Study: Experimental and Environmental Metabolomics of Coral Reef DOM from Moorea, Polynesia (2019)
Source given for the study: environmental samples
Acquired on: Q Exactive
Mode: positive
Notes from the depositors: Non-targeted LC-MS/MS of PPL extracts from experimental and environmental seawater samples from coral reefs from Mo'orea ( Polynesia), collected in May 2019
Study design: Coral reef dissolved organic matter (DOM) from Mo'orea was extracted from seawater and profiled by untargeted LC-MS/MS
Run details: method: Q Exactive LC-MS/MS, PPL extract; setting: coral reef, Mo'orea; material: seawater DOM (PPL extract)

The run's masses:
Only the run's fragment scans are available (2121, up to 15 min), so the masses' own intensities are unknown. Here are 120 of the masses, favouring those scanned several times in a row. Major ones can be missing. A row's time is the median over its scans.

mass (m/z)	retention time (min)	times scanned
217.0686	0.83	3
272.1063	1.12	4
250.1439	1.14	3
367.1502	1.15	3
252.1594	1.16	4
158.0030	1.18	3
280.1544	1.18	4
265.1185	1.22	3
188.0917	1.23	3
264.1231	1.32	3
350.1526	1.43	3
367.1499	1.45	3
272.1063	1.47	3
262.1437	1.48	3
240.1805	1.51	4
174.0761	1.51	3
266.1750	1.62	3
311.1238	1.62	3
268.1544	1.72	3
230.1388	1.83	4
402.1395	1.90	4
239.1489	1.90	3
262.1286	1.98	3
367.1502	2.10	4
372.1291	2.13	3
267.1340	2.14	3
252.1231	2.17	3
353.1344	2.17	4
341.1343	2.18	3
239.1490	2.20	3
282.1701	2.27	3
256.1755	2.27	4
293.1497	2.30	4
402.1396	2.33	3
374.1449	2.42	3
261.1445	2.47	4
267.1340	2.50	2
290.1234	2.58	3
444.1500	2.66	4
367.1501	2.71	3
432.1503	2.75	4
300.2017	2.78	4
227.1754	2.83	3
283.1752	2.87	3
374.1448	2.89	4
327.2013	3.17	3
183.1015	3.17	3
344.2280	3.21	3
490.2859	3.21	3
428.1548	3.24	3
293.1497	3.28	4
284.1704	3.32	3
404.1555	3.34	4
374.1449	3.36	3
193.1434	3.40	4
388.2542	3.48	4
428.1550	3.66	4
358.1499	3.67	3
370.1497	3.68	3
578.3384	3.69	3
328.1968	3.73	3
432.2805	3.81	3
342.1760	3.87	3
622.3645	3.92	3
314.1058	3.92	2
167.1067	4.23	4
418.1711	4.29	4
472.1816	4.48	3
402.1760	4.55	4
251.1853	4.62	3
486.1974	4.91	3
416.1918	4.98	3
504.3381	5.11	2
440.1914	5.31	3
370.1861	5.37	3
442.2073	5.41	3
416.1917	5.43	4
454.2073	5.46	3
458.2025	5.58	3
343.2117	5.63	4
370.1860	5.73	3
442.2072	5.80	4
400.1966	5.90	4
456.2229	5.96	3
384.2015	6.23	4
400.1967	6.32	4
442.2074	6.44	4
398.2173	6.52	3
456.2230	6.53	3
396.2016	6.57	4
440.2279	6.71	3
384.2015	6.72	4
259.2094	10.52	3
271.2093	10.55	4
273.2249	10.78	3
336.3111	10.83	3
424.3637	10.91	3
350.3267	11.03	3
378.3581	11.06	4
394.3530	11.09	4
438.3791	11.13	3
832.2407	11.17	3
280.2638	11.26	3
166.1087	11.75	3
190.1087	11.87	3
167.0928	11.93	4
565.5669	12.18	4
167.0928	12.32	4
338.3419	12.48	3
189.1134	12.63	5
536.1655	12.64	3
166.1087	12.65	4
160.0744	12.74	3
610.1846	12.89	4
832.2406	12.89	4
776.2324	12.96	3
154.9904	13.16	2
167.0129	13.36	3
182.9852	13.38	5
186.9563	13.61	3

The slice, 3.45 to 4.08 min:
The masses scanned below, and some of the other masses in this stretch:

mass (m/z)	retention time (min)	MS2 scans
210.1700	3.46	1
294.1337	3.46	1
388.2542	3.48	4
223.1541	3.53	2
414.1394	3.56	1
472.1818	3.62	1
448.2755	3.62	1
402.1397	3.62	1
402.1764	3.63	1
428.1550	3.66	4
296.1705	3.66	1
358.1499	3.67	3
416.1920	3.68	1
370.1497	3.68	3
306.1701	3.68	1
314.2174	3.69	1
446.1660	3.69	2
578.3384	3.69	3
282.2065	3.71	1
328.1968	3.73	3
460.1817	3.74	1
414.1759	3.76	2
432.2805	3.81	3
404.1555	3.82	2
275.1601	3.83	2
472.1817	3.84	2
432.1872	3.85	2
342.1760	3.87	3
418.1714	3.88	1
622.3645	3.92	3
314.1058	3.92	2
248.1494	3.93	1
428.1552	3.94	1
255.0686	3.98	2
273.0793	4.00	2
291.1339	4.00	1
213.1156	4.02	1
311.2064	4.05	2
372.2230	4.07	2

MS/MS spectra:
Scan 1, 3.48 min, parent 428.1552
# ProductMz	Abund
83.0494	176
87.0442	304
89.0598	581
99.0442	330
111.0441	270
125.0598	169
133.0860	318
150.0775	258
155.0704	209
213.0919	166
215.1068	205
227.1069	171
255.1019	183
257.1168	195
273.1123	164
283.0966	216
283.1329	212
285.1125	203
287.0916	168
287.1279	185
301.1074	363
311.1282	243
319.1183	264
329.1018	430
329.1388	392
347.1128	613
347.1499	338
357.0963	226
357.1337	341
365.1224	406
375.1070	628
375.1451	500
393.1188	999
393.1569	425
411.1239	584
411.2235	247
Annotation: Likely formula C19H22O10 ([M+NH4]+, ion C19H26NO10+).
Assigned peaks:
  393.1188 = C19H21O9+ (loss of H2O + NH3)
  375.1070 = C19H19O8+ (loss of 2 H2O + NH3)
  365.1224 = C18H21O8+ (loss of CH5NO2)
  357.0963 = C19H17O7+
  347.1128 = C18H19O7+
  329.1018 = C18H17O6+
  319.1183 = C17H19O6+ (loss of C2H7NO4)
  301.1074 = C17H17O5+
  287.1279 = C17H19O4+ (loss of C2H7NO6)
  287.0916 = C16H15O5+
  285.1125 = C17H17O4+
  283.1329 = C18H19O3+
  283.0966 = C17H15O4+
  273.1123 = C16H17O4+ (loss of C3H9NO6)
  257.1168 = C16H17O3+ (loss of C3H9NO7)
  255.1019 = C16H15O3+
  227.1069 = C15H15O2+
  215.1068 = C14H15O2+
  213.0919 = C14H13O2+
  155.0704 = C8H11O3+
  133.0860 = C6H13O3+
  125.0598 = C7H9O2+
  111.0441 = C6H7O2+
  99.0442 = C5H7O2+
  89.0598 = C4H9O2+
  87.0442 = C4H7O2+
  83.0494 = C5H7O+

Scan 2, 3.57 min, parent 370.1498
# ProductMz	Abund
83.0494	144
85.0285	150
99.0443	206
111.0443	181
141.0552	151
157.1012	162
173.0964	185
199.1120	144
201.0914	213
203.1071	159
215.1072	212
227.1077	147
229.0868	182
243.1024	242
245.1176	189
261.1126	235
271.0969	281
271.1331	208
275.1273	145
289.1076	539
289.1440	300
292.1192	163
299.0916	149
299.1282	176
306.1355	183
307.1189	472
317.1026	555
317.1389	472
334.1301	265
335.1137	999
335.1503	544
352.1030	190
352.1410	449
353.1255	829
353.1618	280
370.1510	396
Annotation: Likely formula C17H20O8 ([M+NH4]+, ion C17H24NO8+).
Assigned peaks:
  370.1510 = C17H24NO8+ precursor
  335.1137 = C17H19O7+ (loss of H2O + NH3)
  317.1026 = C17H17O6+ (loss of 2 H2O + NH3)
  307.1189 = C16H19O6+ (loss of CH5NO2)
  299.0916 = C17H15O5+
  292.1192 = C15H18NO5+ (loss of C2H6O3)
  289.1076 = C16H17O5+
  275.1273 = C16H19O4+ (loss of CH5NO4)
  271.0969 = C16H15O4+
  261.1126 = C15H17O4+ (loss of C2H7NO4)
  245.1176 = C15H17O3+ (loss of C2H7NO5)
  243.1024 = C15H15O3+
  229.0868 = C14H13O3+
  227.1077 = C15H15O2+
  215.1072 = C14H15O2+ (loss of C3H9NO6)
  203.1071 = C13H15O2+ (loss of C4H9NO6)
  201.0914 = C13H13O2+ (loss of C4H11NO6)
  199.1120 = C14H15O+ (loss of C3H9NO7)
  173.0964 = C12H13O+ (loss of C5H11NO7)
  157.1012 = C12H13+
  141.0552 = C7H9O3+
  111.0443 = C6H7O2+
  99.0443 = C5H7O2+
  85.0285 = C4H5O2+
  83.0494 = C5H7O+

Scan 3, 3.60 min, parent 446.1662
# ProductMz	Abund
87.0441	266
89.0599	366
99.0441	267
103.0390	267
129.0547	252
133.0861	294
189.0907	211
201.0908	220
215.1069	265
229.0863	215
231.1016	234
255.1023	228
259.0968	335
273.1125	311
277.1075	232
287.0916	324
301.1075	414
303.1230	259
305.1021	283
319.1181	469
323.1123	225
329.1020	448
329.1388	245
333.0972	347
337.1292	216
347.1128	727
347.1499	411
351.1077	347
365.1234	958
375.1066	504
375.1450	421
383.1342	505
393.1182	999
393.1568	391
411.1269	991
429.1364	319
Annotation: Likely formula C19H24O11 ([M+NH4]+, ion C19H28NO11+).
Assigned peaks:
  393.1182 = C19H21O9+ (loss of 2 H2O + NH3)
  383.1342 = C18H23O9+ (loss of CH5NO2)
  375.1066 = C19H19O8+
  365.1234 = C18H21O8+
  351.1077 = C17H19O8+
  347.1128 = C18H19O7+
  337.1292 = C17H21O7+ (loss of C2H7NO4)
  333.0972 = C17H17O7+
  329.1020 = C18H17O6+
  323.1123 = C16H19O7+ (loss of C3H9NO4)
  319.1181 = C17H19O6+
  305.1021 = C16H17O6+
  303.1230 = C17H19O5+
  301.1075 = C17H17O5+
  287.0916 = C16H15O5+
  277.1075 = C15H17O5+ (loss of C4H11NO6)
  273.1125 = C16H17O4+
  255.1023 = C16H15O3+
  231.1016 = C14H15O3+
  229.0863 = C14H13O3+
  215.1069 = C14H15O2+
  201.0908 = C13H13O2+
  189.0907 = C12H13O2+
  133.0861 = C6H13O3+
  129.0547 = C6H9O3+
  103.0390 = C4H7O3+
  99.0441 = C5H7O2+
  89.0599 = C4H9O2+
  87.0441 = C4H7O2+

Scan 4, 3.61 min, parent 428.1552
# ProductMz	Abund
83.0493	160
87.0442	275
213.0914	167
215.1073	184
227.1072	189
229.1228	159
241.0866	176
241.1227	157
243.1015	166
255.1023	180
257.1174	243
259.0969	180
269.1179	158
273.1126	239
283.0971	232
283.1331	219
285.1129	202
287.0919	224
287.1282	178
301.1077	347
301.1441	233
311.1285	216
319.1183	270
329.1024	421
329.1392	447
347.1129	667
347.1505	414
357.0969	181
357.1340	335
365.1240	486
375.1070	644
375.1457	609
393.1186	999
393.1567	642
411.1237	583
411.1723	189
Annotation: Likely formula C19H22O10 ([M+NH4]+, ion C19H26NO10+).
Assigned peaks:
  393.1186 = C19H21O9+ (loss of H2O + NH3)
  375.1070 = C19H19O8+ (loss of 2 H2O + NH3)
  365.1240 = C18H21O8+ (loss of CH5NO2)
  357.0969 = C19H17O7+
  347.1129 = C18H19O7+
  329.1024 = C18H17O6+
  319.1183 = C17H19O6+ (loss of C2H7NO4)
  301.1441 = C18H21O4+ (loss of CH5NO6)
  301.1077 = C17H17O5+
  287.1282 = C17H19O4+ (loss of C2H7NO6)
  287.0919 = C16H15O5+
  285.1129 = C17H17O4+
  283.1331 = C18H19O3+
  283.0971 = C17H15O4+
  273.1126 = C16H17O4+ (loss of C3H9NO6)
  269.1179 = C17H17O3+
  259.0969 = C15H15O4+ (loss of C4H11NO6)
  257.1174 = C16H17O3+ (loss of C3H9NO7)
  255.1023 = C16H15O3+
  243.1015 = C15H15O3+ (loss of C4H11NO7)
  241.1227 = C16H17O2+ (loss of C3H9NO8)
  229.1228 = C15H17O2+ (loss of C4H9NO8)
  227.1072 = C15H15O2+
  215.1073 = C14H15O2+
  213.0914 = C14H13O2+
  87.0442 = C4H7O2+
  83.0493 = C5H7O+

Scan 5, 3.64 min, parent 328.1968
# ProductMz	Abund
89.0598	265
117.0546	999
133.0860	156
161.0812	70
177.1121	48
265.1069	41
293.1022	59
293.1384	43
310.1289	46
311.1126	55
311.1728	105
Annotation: [M+NH4]+ of C13H26O8; a weak lead is COC(=O)COCCOCCOCCOCCOCCO or something close to it.
Assigned peaks:
  177.1121 = C8H17O4+ (loss of C5H13NO4)
  161.0812 = C7H13O4+
  133.0860 = C6H13O3+ (loss of C7H17NO5)
  117.0546 = C5H9O3+
  89.0598 = C4H9O2+
Candidates for C13H26O8 [M+NH4]+, with the chance of each:
  COC(=O)COCCOCCOCCOCCOCCO (24%)
  not listed (76%)

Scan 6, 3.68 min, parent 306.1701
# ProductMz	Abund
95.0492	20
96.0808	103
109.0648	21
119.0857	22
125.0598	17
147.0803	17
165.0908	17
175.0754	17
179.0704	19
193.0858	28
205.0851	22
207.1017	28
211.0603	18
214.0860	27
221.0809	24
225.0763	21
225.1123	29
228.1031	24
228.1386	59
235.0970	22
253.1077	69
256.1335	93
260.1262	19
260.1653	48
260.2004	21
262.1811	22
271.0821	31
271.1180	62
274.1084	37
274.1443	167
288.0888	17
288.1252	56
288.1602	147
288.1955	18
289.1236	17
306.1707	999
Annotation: Likely formula C17H23NO4 ([M+H]+, ion C17H24NO4+).
Assigned peaks:
  306.1707 = C17H24NO4+ precursor
  288.1602 = C17H22NO3+ (loss of H2O)
  274.1443 = C16H20NO3+ (loss of CH4O)
  262.1811 = C16H24NO2+ (loss of CO2)
  260.1653 = C16H22NO2+ (loss of CH2O2)
  256.1335 = C16H18NO2+
  235.0970 = C13H15O4+ (loss of C4H9N)
  228.1386 = C15H18NO+ (loss of C2H6O3)
  228.1031 = C14H14NO2+
  225.1123 = C12H17O4+ (loss of C5H7N)
  221.0809 = C12H13O4+ (loss of C5H11N)
  207.1017 = C12H15O3+ (loss of C5H9NO)
  205.0851 = C12H13O3+ (loss of C5H11NO)
  193.0858 = C11H13O3+ (loss of C6H11NO)
  179.0704 = C10H11O3+ (loss of C7H13NO)
  175.0754 = C11H11O2+ (loss of C6H13NO2)
  165.0908 = C10H13O2+ (loss of C7H11NO2)
  147.0803 = C10H11O+ (loss of C7H13NO3)
  125.0598 = C7H9O2+ (loss of C10H15NO2)
  119.0857 = C9H11+ (loss of C8H13NO4)
  109.0648 = C7H9O+ (loss of C10H15NO3)
  96.0808 = C6H10N+
  95.0492 = C6H7O+

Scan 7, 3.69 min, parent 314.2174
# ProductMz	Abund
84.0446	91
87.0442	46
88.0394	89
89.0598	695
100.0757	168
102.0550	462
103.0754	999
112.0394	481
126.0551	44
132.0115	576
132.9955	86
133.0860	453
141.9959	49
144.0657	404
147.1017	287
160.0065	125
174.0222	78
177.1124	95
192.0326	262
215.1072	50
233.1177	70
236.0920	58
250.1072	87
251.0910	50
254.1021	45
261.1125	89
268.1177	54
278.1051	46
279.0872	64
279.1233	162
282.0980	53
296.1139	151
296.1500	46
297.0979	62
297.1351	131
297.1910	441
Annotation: Ion formula C13H32NO7+; adduct and structure open.
Assigned peaks:
  297.1910 = C13H29O7+ (loss of NH3)
  147.1017 = C7H15O3+
  133.0860 = C6H13O3+
  103.0754 = C5H11O2+
  89.0598 = C4H9O2+
  87.0442 = C4H7O2+

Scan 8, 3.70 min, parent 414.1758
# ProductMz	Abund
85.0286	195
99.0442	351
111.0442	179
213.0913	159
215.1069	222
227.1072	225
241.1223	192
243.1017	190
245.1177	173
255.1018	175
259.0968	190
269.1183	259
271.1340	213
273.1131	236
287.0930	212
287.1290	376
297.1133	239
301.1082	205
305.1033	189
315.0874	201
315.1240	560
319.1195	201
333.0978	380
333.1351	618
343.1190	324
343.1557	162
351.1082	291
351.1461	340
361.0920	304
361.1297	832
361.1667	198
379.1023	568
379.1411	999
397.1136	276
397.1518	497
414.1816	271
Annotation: Likely formula C19H24O9 ([M+NH4]+, ion C19H28NO9+).
Assigned peaks:
  361.1297 = C19H21O7+ (loss of 2 H2O + NH3)
  351.1082 = C17H19O8+
  343.1190 = C19H19O6+
  333.0978 = C17H17O7+
  315.1240 = C18H19O5+
  315.0874 = C17H15O6+
  305.1033 = C16H17O6+
  301.1082 = C17H17O5+
  297.1133 = C18H17O4+
  287.1290 = C17H19O4+
  273.1131 = C16H17O4+
  271.1340 = C17H19O3+
  269.1183 = C17H17O3+
  255.1018 = C16H15O3+
  245.1177 = C15H17O3+ (loss of C4H11NO6)
  241.1223 = C16H17O2+
  227.1072 = C15H15O2+
  215.1069 = C14H15O2+ (loss of C5H13NO7)
  213.0913 = C14H13O2+
  111.0442 = C6H7O2+
  99.0442 = C5H7O2+
  85.0286 = C4H5O2+

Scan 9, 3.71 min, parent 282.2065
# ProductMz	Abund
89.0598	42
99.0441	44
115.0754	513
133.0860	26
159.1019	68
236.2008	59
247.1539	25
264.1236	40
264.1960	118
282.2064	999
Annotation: Ion formula C16H28NO3+; adduct and structure open.
Assigned peaks:
  282.2064 = C16H28NO3+ precursor
  264.1960 = C16H26NO2+ (loss of H2O)
  236.2008 = C15H26NO+ (loss of CH2O2)
  159.1019 = C8H15O3+ (loss of C8H13N)
  115.0754 = C6H11O2+ (loss of C10H17NO)
  99.0441 = C5H7O2+ (loss of C11H21NO)

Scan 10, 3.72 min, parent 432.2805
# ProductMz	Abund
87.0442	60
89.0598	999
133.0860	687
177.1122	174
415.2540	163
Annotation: Likely Nonaethylene glycol, OCCOCCOCCOCCOCCOCCOCCOCCOCCO (C18H38O10, [M+NH4]+). Class: Organooxygen compounds.
Assigned peaks:
  415.2540 = C18H39O10+ (loss of NH3)
  177.1122 = C8H17O4+ (*CCOCCOCCOCCO)
  133.0860 = C6H13O3+ (*CCOCCOCCO)
  89.0598 = C4H9O2+ (*CCOCCO)
  87.0442 = C4H7O2+
Candidates for C18H38O10 [M+NH4]+, with the chance of each:
  Nonaethylene glycol, OCCOCCOCCOCCOCCOCCOCCOCCOCCO (88%)
  not listed (12%)

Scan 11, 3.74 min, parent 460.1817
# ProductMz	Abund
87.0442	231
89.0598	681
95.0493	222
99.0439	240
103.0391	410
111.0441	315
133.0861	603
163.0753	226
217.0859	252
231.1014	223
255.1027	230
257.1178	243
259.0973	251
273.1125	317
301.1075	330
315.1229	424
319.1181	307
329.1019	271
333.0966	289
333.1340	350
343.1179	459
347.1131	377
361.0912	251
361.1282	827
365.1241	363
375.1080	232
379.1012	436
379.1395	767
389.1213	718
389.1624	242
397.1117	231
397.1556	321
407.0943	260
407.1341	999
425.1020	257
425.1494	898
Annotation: Likely formula C20H26O11 ([M+NH4]+, ion C20H30NO11+).
Assigned peaks:
  407.1341 = C20H23O9+ (loss of 2 H2O + NH3)
  379.1395 = C19H23O8+
  375.1080 = C19H19O8+
  365.1241 = C18H21O8+
  361.1282 = C19H21O7+
  361.0912 = C18H17O8+
  347.1131 = C18H19O7+
  343.1179 = C19H19O6+
  333.1340 = C18H21O6+
  333.0966 = C17H17O7+
  329.1019 = C18H17O6+
  319.1181 = C17H19O6+
  315.1229 = C18H19O5+
  301.1075 = C17H17O5+
  231.1014 = C14H15O3+
  217.0859 = C13H13O3+
  163.0753 = C10H11O2+
  133.0861 = C6H13O3+
  111.0441 = C6H7O2+
  103.0391 = C4H7O3+
  99.0439 = C5H7O2+
  95.0493 = C6H7O+
  89.0598 = C4H9O2+
  87.0442 = C4H7O2+

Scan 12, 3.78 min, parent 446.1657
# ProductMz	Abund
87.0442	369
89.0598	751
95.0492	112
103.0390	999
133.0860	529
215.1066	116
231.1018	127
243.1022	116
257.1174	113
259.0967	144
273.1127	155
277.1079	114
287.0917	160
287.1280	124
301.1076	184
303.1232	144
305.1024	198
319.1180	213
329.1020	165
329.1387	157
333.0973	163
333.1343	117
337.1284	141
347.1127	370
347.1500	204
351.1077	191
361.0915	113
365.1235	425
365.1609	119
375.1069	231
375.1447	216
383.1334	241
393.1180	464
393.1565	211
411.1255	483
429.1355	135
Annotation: Likely formula C19H24O11 ([M+NH4]+, ion C19H28NO11+).
Assigned peaks:
  393.1180 = C19H21O9+ (loss of 2 H2O + NH3)
  383.1334 = C18H23O9+ (loss of CH5NO2)
  375.1069 = C19H19O8+
  365.1235 = C18H21O8+
  361.0915 = C18H17O8+
  351.1077 = C17H19O8+
  347.1127 = C18H19O7+
  337.1284 = C17H21O7+ (loss of C2H7NO4)
  333.1343 = C18H21O6+
  333.0973 = C17H17O7+
  329.1020 = C18H17O6+
  319.1180 = C17H19O6+
  305.1024 = C16H17O6+
  303.1232 = C17H19O5+
  301.1076 = C17H17O5+
  287.1280 = C17H19O4+
  287.0917 = C16H15O5+
  277.1079 = C15H17O5+ (loss of C4H11NO6)
  273.1127 = C16H17O4+
  257.1174 = C16H17O3+
  243.1022 = C15H15O3+
  231.1018 = C14H15O3+
  215.1066 = C14H15O2+
  133.0860 = C6H13O3+
  103.0390 = C4H7O3+
  95.0492 = C6H7O+
  89.0598 = C4H9O2+
  87.0442 = C4H7O2+

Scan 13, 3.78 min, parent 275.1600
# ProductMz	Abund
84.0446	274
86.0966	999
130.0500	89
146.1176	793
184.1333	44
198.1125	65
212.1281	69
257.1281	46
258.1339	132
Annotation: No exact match. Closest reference: gamma-Glutamylleucine, CC(C)CC(NC(=O)CCC(N)C(=O)O)C(=O)O ([M+H]+ 261.1445), shifted by +14.0157 (+CH2). Formula C12H22N2O5, [M+H]+. Most simply one more CH2 (methylated form or homolog), position undetermined.
Assigned peaks:
  258.1339 = C12H20NO5+ (loss of NH3)
  212.1281 = C11H18NO3+ (loss of CH5NO2)
  198.1125 = C10H16NO3+ (loss of C2H7NO2)
  184.1333 = C10H18NO2+ (loss of C2H5NO3)
  146.1176 = C7H16NO2+ (loss of C5H7NO3)
  130.0500 = C5H8NO3+ (loss of C7H15NO2)
  86.0966 = C5H12N+ (loss of C7H11NO5)
  84.0446 = C4H6NO+ (loss of C8H17NO4)

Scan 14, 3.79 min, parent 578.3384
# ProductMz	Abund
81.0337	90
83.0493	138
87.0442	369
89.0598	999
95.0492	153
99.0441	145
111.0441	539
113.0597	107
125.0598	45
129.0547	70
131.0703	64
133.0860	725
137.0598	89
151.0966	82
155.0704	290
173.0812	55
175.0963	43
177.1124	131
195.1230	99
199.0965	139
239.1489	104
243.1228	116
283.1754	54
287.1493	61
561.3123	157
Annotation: Likely formula C24H48O14 ([M+NH4]+, ion C24H52NO14+). Class: Organooxygen compounds.
Assigned peaks:
  561.3123 = C24H49O14+ (loss of NH3)
  287.1493 = C14H23O6+
  283.1754 = C12H27O7+
  243.1228 = C12H19O5+
  239.1489 = C10H23O6+
  199.0965 = C10H15O4+
  195.1230 = C8H19O5+
  177.1124 = C8H17O4+
  175.0963 = C8H15O4+
  173.0812 = C8H13O4+
  155.0704 = C8H11O3+
  151.0966 = C6H15O4+
  137.0598 = C8H9O2+
  133.0860 = C6H13O3+
  131.0703 = C6H11O3+
  129.0547 = C6H9O3+
  125.0598 = C7H9O2+
  113.0597 = C6H9O2+
  111.0441 = C6H7O2+
  99.0441 = C5H7O2+
  95.0492 = C6H7O+
  89.0598 = C4H9O2+
  87.0442 = C4H7O2+
  83.0493 = C5H7O+
  81.0337 = C5H5O+

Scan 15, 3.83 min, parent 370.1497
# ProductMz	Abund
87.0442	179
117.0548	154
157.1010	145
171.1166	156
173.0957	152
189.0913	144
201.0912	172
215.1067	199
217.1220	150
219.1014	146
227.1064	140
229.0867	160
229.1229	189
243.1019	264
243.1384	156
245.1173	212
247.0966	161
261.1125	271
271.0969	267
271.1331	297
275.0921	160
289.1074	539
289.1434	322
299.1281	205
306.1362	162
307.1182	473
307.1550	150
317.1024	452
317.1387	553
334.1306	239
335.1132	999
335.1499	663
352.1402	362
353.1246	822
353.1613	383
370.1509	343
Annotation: Ion formula C17H24NO8+; adduct and structure open.
Assigned peaks:
  370.1509 = C17H24NO8+ precursor
  353.1246 = C17H21O8+ (loss of NH3)
  352.1402 = C17H22NO7+ (loss of H2O)
  335.1132 = C17H19O7+ (loss of H2O + NH3)
  317.1024 = C17H17O6+ (loss of 2 H2O + NH3)
  307.1182 = C16H19O6+ (loss of CH5NO2)
  289.1074 = C16H17O5+
  275.0921 = C15H15O5+
  271.0969 = C16H15O4+
  261.1125 = C15H17O4+ (loss of C2H7NO4)
  247.0966 = C14H15O4+ (loss of C3H9NO4)
  245.1173 = C15H17O3+ (loss of C2H7NO5)
  243.1384 = C16H19O2+ (loss of CH5NO6)
  243.1019 = C15H15O3+
  229.1229 = C15H17O2+ (loss of C2H7NO6)
  229.0867 = C14H13O3+
  227.1064 = C15H15O2+
  219.1014 = C13H15O3+ (loss of C4H9NO5)
  217.1220 = C14H17O2+ (loss of C3H7NO6)
  215.1067 = C14H15O2+ (loss of C3H9NO6)
  201.0912 = C13H13O2+ (loss of C4H11NO6)
  189.0913 = C12H13O2+ (loss of C5H11NO6)
  173.0957 = C12H13O+ (loss of C5H11NO7)
  171.1166 = C13H15+ (loss of C4H9NO8)
  157.1010 = C12H13+
  117.0548 = C5H9O3+
  87.0442 = C4H7O2+

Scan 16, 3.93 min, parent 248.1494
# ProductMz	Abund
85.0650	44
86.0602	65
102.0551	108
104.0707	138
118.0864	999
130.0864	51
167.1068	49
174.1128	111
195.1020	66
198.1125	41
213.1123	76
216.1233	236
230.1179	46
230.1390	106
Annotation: Likely formula C11H21NO5 ([M+H]+, ion C11H22NO5+). Class: Carboxylic acids and derivatives.
Assigned peaks:
  230.1390 = C11H20NO4+ (loss of H2O)
  216.1233 = C10H18NO4+ (loss of CH4O)
  213.1123 = C11H17O4+ (loss of H2O + NH3)
  198.1125 = C10H16NO3+
  195.1020 = C11H15O3+ (loss of 2 H2O + NH3)
  174.1128 = C8H16NO3+ (loss of C3H6O2)
  167.1068 = C10H15O2+
  130.0864 = C6H12NO2+ (loss of C5H10O3)
  118.0864 = C5H12NO2+ (loss of C6H10O3)
  104.0707 = C4H10NO2+ (loss of C7H12O3)
  102.0551 = C4H8NO2+ (loss of C7H14O3)
  86.0602 = C4H8NO+ (loss of C7H14O4)
  85.0650 = C5H9O+ (loss of C6H13NO4)

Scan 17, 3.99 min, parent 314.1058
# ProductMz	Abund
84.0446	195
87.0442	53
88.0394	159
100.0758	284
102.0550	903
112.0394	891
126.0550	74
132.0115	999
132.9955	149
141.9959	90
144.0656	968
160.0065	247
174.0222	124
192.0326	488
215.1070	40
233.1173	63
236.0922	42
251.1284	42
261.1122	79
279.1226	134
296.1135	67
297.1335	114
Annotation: Likely formula C14H19NO5S ([M+H]+, ion C14H20NO5S+). Class: Carboxylic acids and derivatives.
Assigned peaks:
  251.1284 = C14H19O4+ (loss of HNOS)
  236.0922 = C12H14NO4+ (loss of C2H6OS)
  233.1173 = C14H17O3+ (loss of H3NO2S)
  215.1070 = C14H15O2+
  192.0326 = C6H10NO4S+ (loss of C8H10O)
  174.0222 = C6H8NO3S+ (loss of C8H12O2)
  160.0065 = C5H6NO3S+ (loss of C9H14O2)
  144.0656 = C6H10NO3+ (loss of C8H10O2S)
  141.9959 = C5H4NO2S+ (loss of C9H16O3)
  132.9955 = C4H5O3S+ (loss of C10H15NO2)
  132.0115 = C4H6NO2S+ (loss of C10H14O3)
  126.0550 = C6H8NO2+ (loss of C8H12O3S)
  112.0394 = C5H6NO2+
  102.0550 = C4H8NO2+
  100.0758 = C5H10NO+
  88.0394 = C3H6NO2+
  87.0442 = C4H7O2+
  84.0446 = C4H6NO+

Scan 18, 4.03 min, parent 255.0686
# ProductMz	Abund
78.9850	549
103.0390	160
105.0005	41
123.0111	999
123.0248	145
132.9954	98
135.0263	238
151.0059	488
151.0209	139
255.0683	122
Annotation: Ion formula C12H15O4S+; adduct and structure open. Another ion of the same compound would help confirm this.
Assigned peaks:
  255.0683 = C12H15O4S+ precursor
  151.0209 = C8H7OS+ (loss of C4H8O3)
  151.0059 = C4H7O4S+ (loss of C8H8)
  135.0263 = C8H7S+ (loss of C4H8O4)
  132.9954 = C4H5O3S+ (loss of C8H10O)
  123.0111 = C3H7O3S+ (loss of C9H8O)
  105.0005 = C3H5O2S+ (loss of C9H10O2)
  103.0390 = C4H7O3+ (loss of C8H8OS)
  78.9850 = CH3O2S+ (loss of C11H12O2)

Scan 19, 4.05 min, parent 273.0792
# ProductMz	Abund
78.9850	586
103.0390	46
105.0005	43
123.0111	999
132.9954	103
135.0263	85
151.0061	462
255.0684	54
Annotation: Likely formula C12H16O5S ([M+H]+, ion C12H17O5S+).
Assigned peaks:
  255.0684 = C12H15O4S+ (loss of H2O)
  151.0061 = C4H7O4S+ (loss of C8H10O)
  135.0263 = C8H7S+ (loss of C4H10O5)
  132.9954 = C4H5O3S+ (loss of C8H12O2)
  123.0111 = C3H7O3S+ (loss of C9H10O2)
  105.0005 = C3H5O2S+ (loss of C9H12O3)
  103.0390 = C4H7O3+ (loss of C8H10O2S)
  78.9850 = CH3O2S+ (loss of C11H14O3)

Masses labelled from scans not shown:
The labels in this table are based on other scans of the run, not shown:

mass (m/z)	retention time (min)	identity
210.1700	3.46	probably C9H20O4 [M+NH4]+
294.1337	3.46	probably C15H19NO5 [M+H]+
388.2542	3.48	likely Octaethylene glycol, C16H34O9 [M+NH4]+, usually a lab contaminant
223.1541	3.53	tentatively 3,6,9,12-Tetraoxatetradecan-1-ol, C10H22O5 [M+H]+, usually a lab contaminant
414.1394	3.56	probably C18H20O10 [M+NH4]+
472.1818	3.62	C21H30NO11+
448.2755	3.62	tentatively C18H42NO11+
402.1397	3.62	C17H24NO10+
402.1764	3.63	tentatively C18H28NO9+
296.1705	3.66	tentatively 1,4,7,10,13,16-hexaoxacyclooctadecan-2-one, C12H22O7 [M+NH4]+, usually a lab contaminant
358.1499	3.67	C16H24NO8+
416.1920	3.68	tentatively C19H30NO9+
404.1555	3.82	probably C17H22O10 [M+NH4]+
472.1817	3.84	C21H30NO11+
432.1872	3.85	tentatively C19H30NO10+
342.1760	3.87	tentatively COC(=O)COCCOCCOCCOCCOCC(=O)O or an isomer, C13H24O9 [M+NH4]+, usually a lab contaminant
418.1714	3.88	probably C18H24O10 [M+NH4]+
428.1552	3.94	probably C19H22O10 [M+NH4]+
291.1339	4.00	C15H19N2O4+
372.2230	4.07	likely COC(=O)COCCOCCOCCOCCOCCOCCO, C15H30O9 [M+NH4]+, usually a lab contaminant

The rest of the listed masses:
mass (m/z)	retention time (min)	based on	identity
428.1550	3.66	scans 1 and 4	probably C19H22O10 [M+NH4]+
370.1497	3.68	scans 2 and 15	probably C17H20O8 [M+NH4]+
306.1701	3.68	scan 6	probably C17H23NO4 [M+H]+
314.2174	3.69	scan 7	C13H32NO7+
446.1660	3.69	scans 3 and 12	probably C19H24O11 [M+NH4]+
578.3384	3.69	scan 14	probably C24H48O14 [M+NH4]+
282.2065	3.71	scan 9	C16H28NO3+
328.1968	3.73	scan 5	tentatively COC(=O)COCCOCCOCCOCCOCCO or an isomer, C13H26O8 [M+NH4]+, usually a lab contaminant
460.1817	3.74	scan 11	probably C20H26O11 [M+NH4]+
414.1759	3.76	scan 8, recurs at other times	probably C19H24O9 [M+NH4]+ (perhaps background, or a peak's tail)
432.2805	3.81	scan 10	likely Nonaethylene glycol, C18H38O10 [M+NH4]+, usually a lab contaminant
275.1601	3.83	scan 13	probably C12H22N2O5 [M+H]+
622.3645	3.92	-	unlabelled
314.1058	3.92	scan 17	probably C14H19NO5S [M+H]+
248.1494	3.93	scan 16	probably C11H21NO5 [M+H]+
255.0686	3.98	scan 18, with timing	probably [M+H-H2O]+ of the molecule that gives 273.0793 (C12H16O5S)
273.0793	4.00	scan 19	probably C12H16O5S [M+H]+
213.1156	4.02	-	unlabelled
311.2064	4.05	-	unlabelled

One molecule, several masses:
- At 4.00 min, 2 masses probably come from one molecule, C12H16O5S: 273.0793 [M+H]+ and 255.0686 [M+H-H2O]+.